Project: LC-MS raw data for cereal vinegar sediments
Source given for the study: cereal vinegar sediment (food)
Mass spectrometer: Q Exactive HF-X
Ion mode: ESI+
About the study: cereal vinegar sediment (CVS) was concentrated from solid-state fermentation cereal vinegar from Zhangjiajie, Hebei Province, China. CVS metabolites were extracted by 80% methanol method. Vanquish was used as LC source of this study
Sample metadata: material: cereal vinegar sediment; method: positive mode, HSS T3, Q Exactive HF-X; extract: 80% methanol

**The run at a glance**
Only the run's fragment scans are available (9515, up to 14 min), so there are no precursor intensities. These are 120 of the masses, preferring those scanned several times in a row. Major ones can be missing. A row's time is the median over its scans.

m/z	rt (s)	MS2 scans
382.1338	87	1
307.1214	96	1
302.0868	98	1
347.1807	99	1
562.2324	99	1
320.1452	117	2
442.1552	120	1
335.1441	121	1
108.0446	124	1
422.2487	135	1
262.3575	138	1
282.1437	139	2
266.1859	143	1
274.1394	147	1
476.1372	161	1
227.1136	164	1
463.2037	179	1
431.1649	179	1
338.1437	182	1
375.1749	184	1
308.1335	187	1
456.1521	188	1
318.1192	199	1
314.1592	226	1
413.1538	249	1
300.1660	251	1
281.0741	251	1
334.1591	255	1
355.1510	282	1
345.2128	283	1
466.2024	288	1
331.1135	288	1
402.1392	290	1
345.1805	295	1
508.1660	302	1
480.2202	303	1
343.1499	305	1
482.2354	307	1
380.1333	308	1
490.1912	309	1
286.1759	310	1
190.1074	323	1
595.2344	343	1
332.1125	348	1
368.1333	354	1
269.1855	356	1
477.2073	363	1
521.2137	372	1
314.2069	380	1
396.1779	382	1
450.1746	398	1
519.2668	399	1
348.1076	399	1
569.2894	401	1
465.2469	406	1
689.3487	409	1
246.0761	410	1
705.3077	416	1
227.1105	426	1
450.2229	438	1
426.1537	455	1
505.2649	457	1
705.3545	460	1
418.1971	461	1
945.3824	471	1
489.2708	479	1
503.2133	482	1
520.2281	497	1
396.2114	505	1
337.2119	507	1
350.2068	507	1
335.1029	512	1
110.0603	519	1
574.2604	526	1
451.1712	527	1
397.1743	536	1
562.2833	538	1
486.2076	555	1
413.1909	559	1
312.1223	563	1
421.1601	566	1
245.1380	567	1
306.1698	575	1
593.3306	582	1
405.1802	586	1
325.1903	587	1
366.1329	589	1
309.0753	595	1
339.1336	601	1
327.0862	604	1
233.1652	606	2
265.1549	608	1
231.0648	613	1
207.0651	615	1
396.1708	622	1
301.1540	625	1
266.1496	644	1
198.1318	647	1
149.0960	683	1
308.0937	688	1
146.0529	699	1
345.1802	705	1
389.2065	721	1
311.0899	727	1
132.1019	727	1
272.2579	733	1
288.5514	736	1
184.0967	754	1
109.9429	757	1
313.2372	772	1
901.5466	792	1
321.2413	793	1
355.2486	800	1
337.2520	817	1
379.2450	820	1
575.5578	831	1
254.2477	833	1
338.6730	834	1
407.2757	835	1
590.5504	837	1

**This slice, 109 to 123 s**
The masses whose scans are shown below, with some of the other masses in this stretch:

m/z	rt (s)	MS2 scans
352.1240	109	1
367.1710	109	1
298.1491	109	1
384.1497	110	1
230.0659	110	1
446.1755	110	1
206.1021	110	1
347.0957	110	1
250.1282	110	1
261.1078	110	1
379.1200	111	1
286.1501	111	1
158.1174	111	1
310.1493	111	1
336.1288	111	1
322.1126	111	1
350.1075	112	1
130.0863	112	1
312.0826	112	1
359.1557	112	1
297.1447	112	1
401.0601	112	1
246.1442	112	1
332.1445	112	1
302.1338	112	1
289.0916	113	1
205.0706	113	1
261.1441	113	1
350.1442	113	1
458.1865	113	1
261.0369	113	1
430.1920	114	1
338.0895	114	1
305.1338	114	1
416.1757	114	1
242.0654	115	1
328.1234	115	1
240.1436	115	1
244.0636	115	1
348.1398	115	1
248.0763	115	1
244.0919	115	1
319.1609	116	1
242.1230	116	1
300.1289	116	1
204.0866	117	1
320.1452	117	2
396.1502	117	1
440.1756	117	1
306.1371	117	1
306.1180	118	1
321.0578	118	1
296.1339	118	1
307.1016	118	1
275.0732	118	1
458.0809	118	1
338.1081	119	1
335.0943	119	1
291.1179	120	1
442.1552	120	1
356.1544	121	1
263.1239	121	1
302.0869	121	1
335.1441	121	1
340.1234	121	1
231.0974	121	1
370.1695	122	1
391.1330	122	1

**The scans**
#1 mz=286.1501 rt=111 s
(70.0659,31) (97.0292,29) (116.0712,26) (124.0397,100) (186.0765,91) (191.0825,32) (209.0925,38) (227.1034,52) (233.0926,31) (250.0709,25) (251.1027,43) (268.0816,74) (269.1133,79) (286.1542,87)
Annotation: Small ions: 70.0659 C4H8N+.

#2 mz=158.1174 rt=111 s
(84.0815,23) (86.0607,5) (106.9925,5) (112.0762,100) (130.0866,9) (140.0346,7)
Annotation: Likely formula C8H15NO2 ([M+H]+, ion C8H16NO2+).
Peak assignments: m/z 84.0815 C5H10N+ (loss of C3H6O2); m/z 86.0607 C4H8NO+ (loss of C4H8O); m/z 112.0762 C6H10NO+ (loss of C2H6O); m/z 130.0866 C6H12NO2+ (loss of C2H4)

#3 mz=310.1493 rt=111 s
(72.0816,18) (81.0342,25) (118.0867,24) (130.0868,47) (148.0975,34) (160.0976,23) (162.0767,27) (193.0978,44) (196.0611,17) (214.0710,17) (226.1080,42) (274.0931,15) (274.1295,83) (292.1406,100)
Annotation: Likely formula C12H23NO8 ([M+H]+, ion C12H24NO8+). Class: Carboxylic acids and derivatives.
Peak assignments: m/z 72.0816 C4H10N+; m/z 81.0342 C5H5O+; m/z 118.0867 C5H12NO2+; m/z 130.0868 C6H12NO2+; m/z 148.0975 C6H14NO3+; m/z 160.0976 C7H14NO3+; m/z 162.0767 C6H12NO4+; m/z 196.0611 C9H10NO4+; m/z 214.0710 C9H12NO5+; m/z 226.1080 C11H16NO4+; m/z 274.1295 C12H20NO6+ (loss of 2 H2O); m/z 292.1406 C12H22NO7+ (loss of H2O)

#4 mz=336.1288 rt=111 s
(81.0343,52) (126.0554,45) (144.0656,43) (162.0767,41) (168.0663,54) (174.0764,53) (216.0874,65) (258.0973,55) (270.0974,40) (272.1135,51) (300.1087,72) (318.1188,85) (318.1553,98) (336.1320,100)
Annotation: Composition C13H22NO9+; not identified further.
Peak assignments: m/z 81.0343 C5H5O+; m/z 126.0554 C6H8NO2+; m/z 144.0656 C6H10NO3+; m/z 162.0767 C6H12NO4+; m/z 168.0663 C8H10NO3+; m/z 174.0764 C7H12NO4+; m/z 216.0874 C9H14NO5+; m/z 270.0974 C12H16NO6+; m/z 272.1135 C12H18NO6+ (loss of CH2O2 + H2O); m/z 300.1087 C13H18NO7+ (loss of 2 H2O); m/z 318.1188 C13H20NO8+ (loss of H2O); m/z 336.1320 C13H22NO9+ precursor

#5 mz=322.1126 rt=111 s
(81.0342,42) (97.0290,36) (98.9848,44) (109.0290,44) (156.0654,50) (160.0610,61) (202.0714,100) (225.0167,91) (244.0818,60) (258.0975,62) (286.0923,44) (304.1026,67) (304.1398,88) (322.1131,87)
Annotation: Composition C12H20NO9+; not identified further.
Peak assignments: m/z 81.0342 C5H5O+; m/z 97.0290 C5H5O2+; m/z 109.0290 C6H5O2+; m/z 156.0654 C7H10NO3+; m/z 160.0610 C6H10NO4+; m/z 202.0714 C8H12NO5+; m/z 244.0818 C10H14NO6+ (loss of C2H6O3); m/z 258.0975 C11H16NO6+ (loss of CH2O2 + H2O); m/z 286.0923 C12H16NO7+ (loss of 2 H2O); m/z 322.1131 C12H20NO9+ precursor

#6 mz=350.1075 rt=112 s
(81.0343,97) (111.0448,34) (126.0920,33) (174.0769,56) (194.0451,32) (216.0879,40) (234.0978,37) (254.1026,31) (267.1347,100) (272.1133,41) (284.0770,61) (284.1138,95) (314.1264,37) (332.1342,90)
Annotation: Mass differences fit C6H8O6 to 174.0769. Small ions: 174.0769 C7H12NO4+, 126.0920 C7H12NO+, 111.0448 C6H7O2+, 81.0343 C5H5O+.

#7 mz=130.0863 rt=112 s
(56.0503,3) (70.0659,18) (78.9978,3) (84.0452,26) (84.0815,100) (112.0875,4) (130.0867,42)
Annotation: Composition C6H12NO2+; not identified further. May be an in-source fragment.
Peak assignments: m/z 70.0659 C4H8N+ (loss of C2H4O2); m/z 84.0452 C4H6NO+ (loss of C2H6O); m/z 84.0815 C5H10N+ (loss of CH2O2); m/z 130.0867 C6H12NO2+ precursor

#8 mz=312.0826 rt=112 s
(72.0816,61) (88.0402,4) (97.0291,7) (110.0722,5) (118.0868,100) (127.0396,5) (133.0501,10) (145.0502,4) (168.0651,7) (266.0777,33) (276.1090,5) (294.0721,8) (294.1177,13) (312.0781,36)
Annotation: Level 4: C12H13N3O7 | [M+H]+.
Peak assignments: m/z 72.0816 C4H10N+; m/z 88.0402 C3H6NO2+; m/z 97.0291 C5H5O2+; m/z 110.0722 C5H8N3+; m/z 127.0396 C6H7O3+; m/z 133.0501 C5H9O4+; m/z 145.0502 C6H9O4+; m/z 266.0777 C11H12N3O5+ (loss of CH2O2)

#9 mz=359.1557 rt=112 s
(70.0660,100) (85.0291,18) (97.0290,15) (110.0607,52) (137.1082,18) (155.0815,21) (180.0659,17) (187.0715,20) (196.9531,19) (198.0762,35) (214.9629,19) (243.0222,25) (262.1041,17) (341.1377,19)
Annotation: Ion formula probably C14H23N4O7+. The call may need more than this one scan.
Ranked candidates for C14H22N4O7 [M+H]+: Pro-Glu-Asn, NC(=O)CC(NC(=O)C(CCC(=O)O)NC(=O)C1CCCN1)C(=O)O 38%; something else 62%
Peak assignments: m/z 70.0660 C4H8N+; m/z 85.0291 C4H5O2+; m/z 97.0290 C5H5O2+; m/z 110.0607 C6H8NO+; m/z 137.1082 C8H13N2+; m/z 155.0815 C7H11N2O2+; m/z 180.0659 C9H10NO3+; m/z 187.0715 C7H11N2O4+; m/z 198.0762 C9H12NO4+; m/z 262.1041 C9H16N3O6+ (loss of C5H7NO)

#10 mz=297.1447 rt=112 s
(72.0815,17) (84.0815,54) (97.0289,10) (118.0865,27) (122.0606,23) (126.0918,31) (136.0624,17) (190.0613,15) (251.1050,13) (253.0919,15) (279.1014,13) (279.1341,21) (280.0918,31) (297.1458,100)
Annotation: Ion formula probably C14H21N2O5+. The call may need more than this one scan.
Peak assignments: m/z 72.0815 C4H10N+; m/z 84.0815 C5H10N+; m/z 97.0289 C5H5O2+; m/z 118.0865 C5H12NO2+; m/z 122.0606 C7H8NO+; m/z 126.0918 C7H12NO+; m/z 297.1458 C14H21N2O5+ precursor

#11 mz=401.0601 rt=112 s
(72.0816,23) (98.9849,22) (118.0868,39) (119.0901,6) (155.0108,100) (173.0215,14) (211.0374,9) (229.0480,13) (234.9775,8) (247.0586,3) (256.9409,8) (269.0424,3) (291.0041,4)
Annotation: Tentatively bis(glycerophospho)glycerol, O=P(O)(OCC(O)CO)OCC(O)COP(=O)(O)OCC(O)CO or a related isomer (C9H22O13P2, [M+H]+). Class: Organic phosphoric acids and derivatives.
Ranked candidates for C9H22O13P2 [M+H]+: bis(glycerophospho)glycerol, O=P(O)(OCC(O)CO)OCC(O)COP(=O)(O)OCC(O)CO 39%; O=P(O)(OCC(O)CO)OP(=O)(OCC(O)CO)OCC(O)CO 11%; O=P(O)(O)OCC(O)COP(=O)(O)OCC(O)COCC(O)CO (in silico) 3%; something else 47%
Peak assignments: m/z 98.9849 H4O4P+; m/z 155.0108 C3H8O5P+; m/z 173.0215 C3H10O6P+; m/z 211.0374 C6H12O6P+; m/z 229.0480 C6H14O7P+; m/z 234.9775 C3H9O8P2+; m/z 291.0041 C6H13O9P2+

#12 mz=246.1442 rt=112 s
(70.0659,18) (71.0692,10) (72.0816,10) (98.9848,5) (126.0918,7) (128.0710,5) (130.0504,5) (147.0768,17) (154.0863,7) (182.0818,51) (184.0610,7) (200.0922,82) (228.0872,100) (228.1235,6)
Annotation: Ion formula probably C10H20N3O4+.
Ranked candidates for C10H19N3O4 [M+H]+: H-Val-Gln-OH, CC(C)C(N)C(=O)NC(CCC(N)=O)C(=O)O 10%; something else 90%
Peak assignments: m/z 70.0659 C4H8N+; m/z 72.0816 C4H10N+; m/z 126.0918 C7H12NO+; m/z 128.0710 C6H10NO2+; m/z 130.0504 C5H8NO3+; m/z 147.0768 C5H11N2O3+ (loss of C5H9NO); m/z 154.0863 C8H12NO2+ (loss of C2H8N2O2); m/z 182.0818 C9H12NO3+; m/z 200.0922 C9H14NO4+ (loss of CH6N2)

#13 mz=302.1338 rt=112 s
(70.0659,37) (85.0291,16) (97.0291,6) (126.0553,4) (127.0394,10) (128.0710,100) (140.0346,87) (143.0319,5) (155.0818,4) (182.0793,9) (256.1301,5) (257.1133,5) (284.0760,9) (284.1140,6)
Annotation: Likely formula C12H19N3O6 ([M+H]+, ion C12H20N3O6+).
Peak assignments: m/z 70.0659 C4H8N+; m/z 85.0291 C4H5O2+; m/z 97.0291 C5H5O2+; m/z 126.0553 C6H8NO2+; m/z 127.0394 C6H7O3+; m/z 128.0710 C6H10NO2+; m/z 140.0346 C6H6NO3+; m/z 155.0818 C7H11N2O2+; m/z 256.1301 C11H18N3O4+ (loss of CH2O2)

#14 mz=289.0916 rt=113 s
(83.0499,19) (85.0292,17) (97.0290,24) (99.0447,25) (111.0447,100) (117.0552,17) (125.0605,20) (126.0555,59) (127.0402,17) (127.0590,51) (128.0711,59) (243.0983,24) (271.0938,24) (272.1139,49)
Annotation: Mass differences fit C6H10O5 to 127.0402. Small ions: 128.0711 C6H10NO2+, 126.0555 C6H8NO2+, 125.0605 C7H9O2+, 117.0552 C5H9O3+, 111.0447 C6H7O2+, 99.0447 C5H7O2+, 97.0290 C5H5O2+, 85.0292 C4H5O2+, 83.0499 C5H7O+.

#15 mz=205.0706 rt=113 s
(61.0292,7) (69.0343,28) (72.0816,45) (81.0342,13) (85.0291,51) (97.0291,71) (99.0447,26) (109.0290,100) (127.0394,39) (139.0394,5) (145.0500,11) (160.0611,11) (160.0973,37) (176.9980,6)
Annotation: Composition C8H13O6+; not identified further.
Peak assignments: m/z 61.0292 C2H5O2+; m/z 69.0343 C4H5O+; m/z 81.0342 C5H5O+; m/z 85.0291 C4H5O2+; m/z 97.0291 C5H5O2+; m/z 99.0447 C5H7O2+; m/z 109.0290 C6H5O2+; m/z 127.0394 C6H7O3+ (loss of C2H6O3); m/z 139.0394 C7H7O3+; m/z 145.0500 C6H9O4+ (loss of C2H4O2)

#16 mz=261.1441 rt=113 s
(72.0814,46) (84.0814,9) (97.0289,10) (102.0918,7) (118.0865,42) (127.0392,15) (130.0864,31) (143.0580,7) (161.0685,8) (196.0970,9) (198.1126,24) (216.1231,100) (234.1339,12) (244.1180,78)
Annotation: Composition C11H21N2O5+; not identified further.
Peak assignments: m/z 72.0814 C4H10N+; m/z 84.0814 C5H10N+; m/z 97.0289 C5H5O2+; m/z 102.0918 C5H12NO+; m/z 118.0865 C5H12NO2+; m/z 127.0392 C6H7O3+; m/z 130.0864 C6H12NO2+; m/z 196.0970 C10H14NO3+; m/z 198.1126 C10H16NO3+ (loss of CH5NO2); m/z 216.1231 C10H18NO4+ (loss of CH3NO); m/z 234.1339 C10H20NO5+ (loss of HCN)

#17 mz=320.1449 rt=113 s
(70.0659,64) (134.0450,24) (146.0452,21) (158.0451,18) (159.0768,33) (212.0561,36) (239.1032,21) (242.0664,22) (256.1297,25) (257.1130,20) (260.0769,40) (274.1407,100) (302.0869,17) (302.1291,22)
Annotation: Likely formula C12H21N3O7 ([M+H]+, ion C12H22N3O7+). Class: Carboxylic acids and derivatives.
Peak assignments: m/z 70.0659 C4H8N+; m/z 134.0450 C4H8NO4+; m/z 146.0452 C5H8NO4+; m/z 158.0451 C6H8NO4+; m/z 159.0768 C6H11N2O3+; m/z 212.0561 C9H10NO5+; m/z 239.1032 C11H15N2O4+; m/z 242.0664 C10H12NO6+; m/z 256.1297 C11H18N3O4+ (loss of CH2O2 + H2O); m/z 260.0769 C10H14NO7+ (loss of C2H8N2); m/z 274.1407 C11H20N3O5+ (loss of CH2O2)

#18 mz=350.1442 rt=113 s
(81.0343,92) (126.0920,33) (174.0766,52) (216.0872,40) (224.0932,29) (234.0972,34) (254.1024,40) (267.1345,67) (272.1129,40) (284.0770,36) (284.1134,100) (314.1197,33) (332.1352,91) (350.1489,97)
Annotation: Mass differences fit H2O to 332.1352. Small ions: 126.0920 C7H12NO+, 81.0343 C5H5O+.

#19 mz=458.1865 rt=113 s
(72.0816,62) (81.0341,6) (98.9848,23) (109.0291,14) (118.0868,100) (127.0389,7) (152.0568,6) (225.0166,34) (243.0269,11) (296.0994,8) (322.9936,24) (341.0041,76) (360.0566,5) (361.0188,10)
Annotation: Composition C17H32NO13+; not identified further. Another ion of the same compound would help confirm this.
Peak assignments: m/z 72.0816 C4H10N+; m/z 81.0341 C5H5O+; m/z 109.0291 C6H5O2+; m/z 118.0868 C5H12NO2+; m/z 127.0389 C6H7O3+; m/z 152.0568 C4H10NO5+; m/z 296.0994 C10H18NO9+

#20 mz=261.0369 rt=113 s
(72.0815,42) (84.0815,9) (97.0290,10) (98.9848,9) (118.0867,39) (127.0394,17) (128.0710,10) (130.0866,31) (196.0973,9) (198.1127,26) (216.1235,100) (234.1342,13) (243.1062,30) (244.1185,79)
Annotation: Ion formula probably C6H14O9P+. Some main peaks are unassigned, so the spectrum may be mixed.

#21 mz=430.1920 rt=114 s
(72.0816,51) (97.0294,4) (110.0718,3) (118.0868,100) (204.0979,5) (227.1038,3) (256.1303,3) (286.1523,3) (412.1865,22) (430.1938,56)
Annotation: Ion formula probably C16H32NO12+. Another ion of the same compound would help confirm this.
Peak assignments: m/z 72.0816 C4H10N+; m/z 97.0294 C5H5O2+; m/z 118.0868 C5H12NO2+; m/z 430.1938 C16H32NO12+ precursor

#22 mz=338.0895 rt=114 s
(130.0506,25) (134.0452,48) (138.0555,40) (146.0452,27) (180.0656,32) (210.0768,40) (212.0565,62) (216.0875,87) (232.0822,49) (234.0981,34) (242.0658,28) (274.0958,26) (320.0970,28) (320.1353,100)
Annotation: Small ions: 138.0555 C7H8NO2+, 130.0506 C5H8NO3+.

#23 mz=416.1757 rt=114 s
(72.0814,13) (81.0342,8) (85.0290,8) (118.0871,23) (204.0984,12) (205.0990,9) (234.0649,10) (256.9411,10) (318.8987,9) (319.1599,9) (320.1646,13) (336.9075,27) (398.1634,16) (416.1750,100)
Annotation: Small ions: 118.0871 C5H12NO2+, 85.0290 C4H5O2+, 81.0342 C5H5O+, 72.0814 C4H10N+.

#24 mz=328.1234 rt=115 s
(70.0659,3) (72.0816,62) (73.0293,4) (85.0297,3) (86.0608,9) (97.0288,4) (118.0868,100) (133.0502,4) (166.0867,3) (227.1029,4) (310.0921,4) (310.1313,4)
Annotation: Ranked ion formulas (unconfirmed): C11H22NO10+ 0.81. Small ions: 118.0868 C5H12NO2+, 86.0608 C4H8NO+, 72.0816 C4H10N+.

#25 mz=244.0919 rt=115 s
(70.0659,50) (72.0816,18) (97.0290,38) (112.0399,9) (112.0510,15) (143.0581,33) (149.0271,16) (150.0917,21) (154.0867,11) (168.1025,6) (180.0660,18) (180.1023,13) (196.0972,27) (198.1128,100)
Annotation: Mass differences fit C5H8O4 to 112.0510. Small ions: 112.0510 C4H6N3O+, 112.0399 C5H6NO2+, 97.0290 C5H5O2+, 72.0816 C4H10N+, 70.0659 C4H8N+.

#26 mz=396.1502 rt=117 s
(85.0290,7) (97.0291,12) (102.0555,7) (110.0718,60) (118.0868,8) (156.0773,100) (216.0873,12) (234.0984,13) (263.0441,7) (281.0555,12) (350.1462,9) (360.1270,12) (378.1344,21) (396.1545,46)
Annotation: Ranked ion formulas (unconfirmed): C16H22N5O7+ 0.11. Mass differences fit C6H10O5 to 234.0984, C6H12O6 to 216.0873. Small ions: 156.0773 C6H10N3O2+, 118.0868 C5H12NO2+, 110.0718 C5H8N3+, 102.0555 C4H8NO2+, 97.0291 C5H5O2+, 85.0290 C4H5O2+.

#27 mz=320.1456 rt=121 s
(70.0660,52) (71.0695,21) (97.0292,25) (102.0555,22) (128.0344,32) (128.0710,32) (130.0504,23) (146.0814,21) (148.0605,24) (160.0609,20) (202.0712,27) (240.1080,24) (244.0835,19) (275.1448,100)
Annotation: Likely formula C12H21N3O7 ([M+H]+, ion C12H22N3O7+). A better scan would help confirm this.
Peak assignments: m/z 70.0660 C4H8N+; m/z 97.0292 C5H5O2+; m/z 102.0555 C4H8NO2+; m/z 128.0344 C5H6NO3+; m/z 128.0710 C6H10NO2+; m/z 130.0504 C5H8NO3+; m/z 146.0814 C6H12NO3+; m/z 148.0605 C5H10NO4+; m/z 160.0609 C6H10NO4+; m/z 202.0712 C8H12NO5+; m/z 240.1080 C8H18NO7+ (loss of C4H4N2); m/z 244.0835 C10H14NO6+ (loss of C2H8N2O)

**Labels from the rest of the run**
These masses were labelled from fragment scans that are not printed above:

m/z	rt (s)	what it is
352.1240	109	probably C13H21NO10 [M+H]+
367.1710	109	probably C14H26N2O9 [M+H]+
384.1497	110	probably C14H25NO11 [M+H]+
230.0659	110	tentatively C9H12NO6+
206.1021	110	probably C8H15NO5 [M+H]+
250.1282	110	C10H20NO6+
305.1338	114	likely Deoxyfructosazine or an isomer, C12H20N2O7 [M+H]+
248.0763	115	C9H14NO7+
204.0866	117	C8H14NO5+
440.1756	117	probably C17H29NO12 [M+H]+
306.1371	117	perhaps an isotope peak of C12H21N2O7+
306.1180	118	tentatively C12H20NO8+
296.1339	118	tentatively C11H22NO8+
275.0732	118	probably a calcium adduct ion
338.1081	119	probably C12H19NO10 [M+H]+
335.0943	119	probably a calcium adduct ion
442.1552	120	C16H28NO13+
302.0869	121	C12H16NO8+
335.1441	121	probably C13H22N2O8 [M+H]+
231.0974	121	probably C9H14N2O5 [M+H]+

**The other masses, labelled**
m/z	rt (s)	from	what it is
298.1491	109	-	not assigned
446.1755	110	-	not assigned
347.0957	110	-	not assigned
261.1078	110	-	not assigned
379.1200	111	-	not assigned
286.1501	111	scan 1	not assigned
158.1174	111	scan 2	probably C8H15NO2 [M+H]+
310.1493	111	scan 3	probably C12H23NO8 [M+H]+
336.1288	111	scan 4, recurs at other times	C13H22NO9+ (perhaps background, or a peak's tail)
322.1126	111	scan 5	C12H20NO9+
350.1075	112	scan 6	not assigned
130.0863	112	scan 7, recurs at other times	C6H12NO2+ (perhaps background, or a peak's tail)
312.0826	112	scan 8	probably C12H13N3O7 [M+H]+
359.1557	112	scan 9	tentatively C14H23N4O7+
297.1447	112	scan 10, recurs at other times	tentatively C14H21N2O5+ (perhaps background, or a peak's tail)
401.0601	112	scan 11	tentatively bis(glycerophospho)glycerol or an isomer, C9H22O13P2 [M+H]+
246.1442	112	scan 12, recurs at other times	tentatively C10H20N3O4+ (perhaps background, or a peak's tail)
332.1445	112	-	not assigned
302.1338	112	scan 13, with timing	probably [M+H-H2O]+ of the molecule that gives 320.1452 (C12H21N3O7)
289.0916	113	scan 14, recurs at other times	not assigned (perhaps background, or a peak's tail)
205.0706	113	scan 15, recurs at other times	C8H13O6+ (perhaps background, or a peak's tail)
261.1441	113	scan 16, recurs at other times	C11H21N2O5+ (perhaps background, or a peak's tail)
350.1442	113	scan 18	not assigned
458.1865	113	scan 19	probably C17H32NO13+
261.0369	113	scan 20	tentatively C6H14O9P+ (the spectrum may be mixed)
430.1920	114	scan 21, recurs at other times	tentatively C16H32NO12+ (perhaps background, or a peak's tail)
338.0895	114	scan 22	not assigned
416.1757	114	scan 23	not assigned
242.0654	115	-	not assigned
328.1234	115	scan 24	not assigned
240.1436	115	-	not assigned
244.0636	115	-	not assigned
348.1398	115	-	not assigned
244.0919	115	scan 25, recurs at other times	not assigned (perhaps background, or a peak's tail)
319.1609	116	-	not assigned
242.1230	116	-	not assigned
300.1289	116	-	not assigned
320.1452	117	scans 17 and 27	probably C12H21N3O7 [M+H]+
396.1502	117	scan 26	not assigned
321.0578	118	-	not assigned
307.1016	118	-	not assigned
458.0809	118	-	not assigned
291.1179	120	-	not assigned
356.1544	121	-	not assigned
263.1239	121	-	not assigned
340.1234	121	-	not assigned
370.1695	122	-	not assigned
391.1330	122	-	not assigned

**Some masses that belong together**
- At 117 s, 2 masses probably come from one molecule, C12H21N3O7: 320.1452 [M+H]+ and 302.1338 [M+H-H2O]+.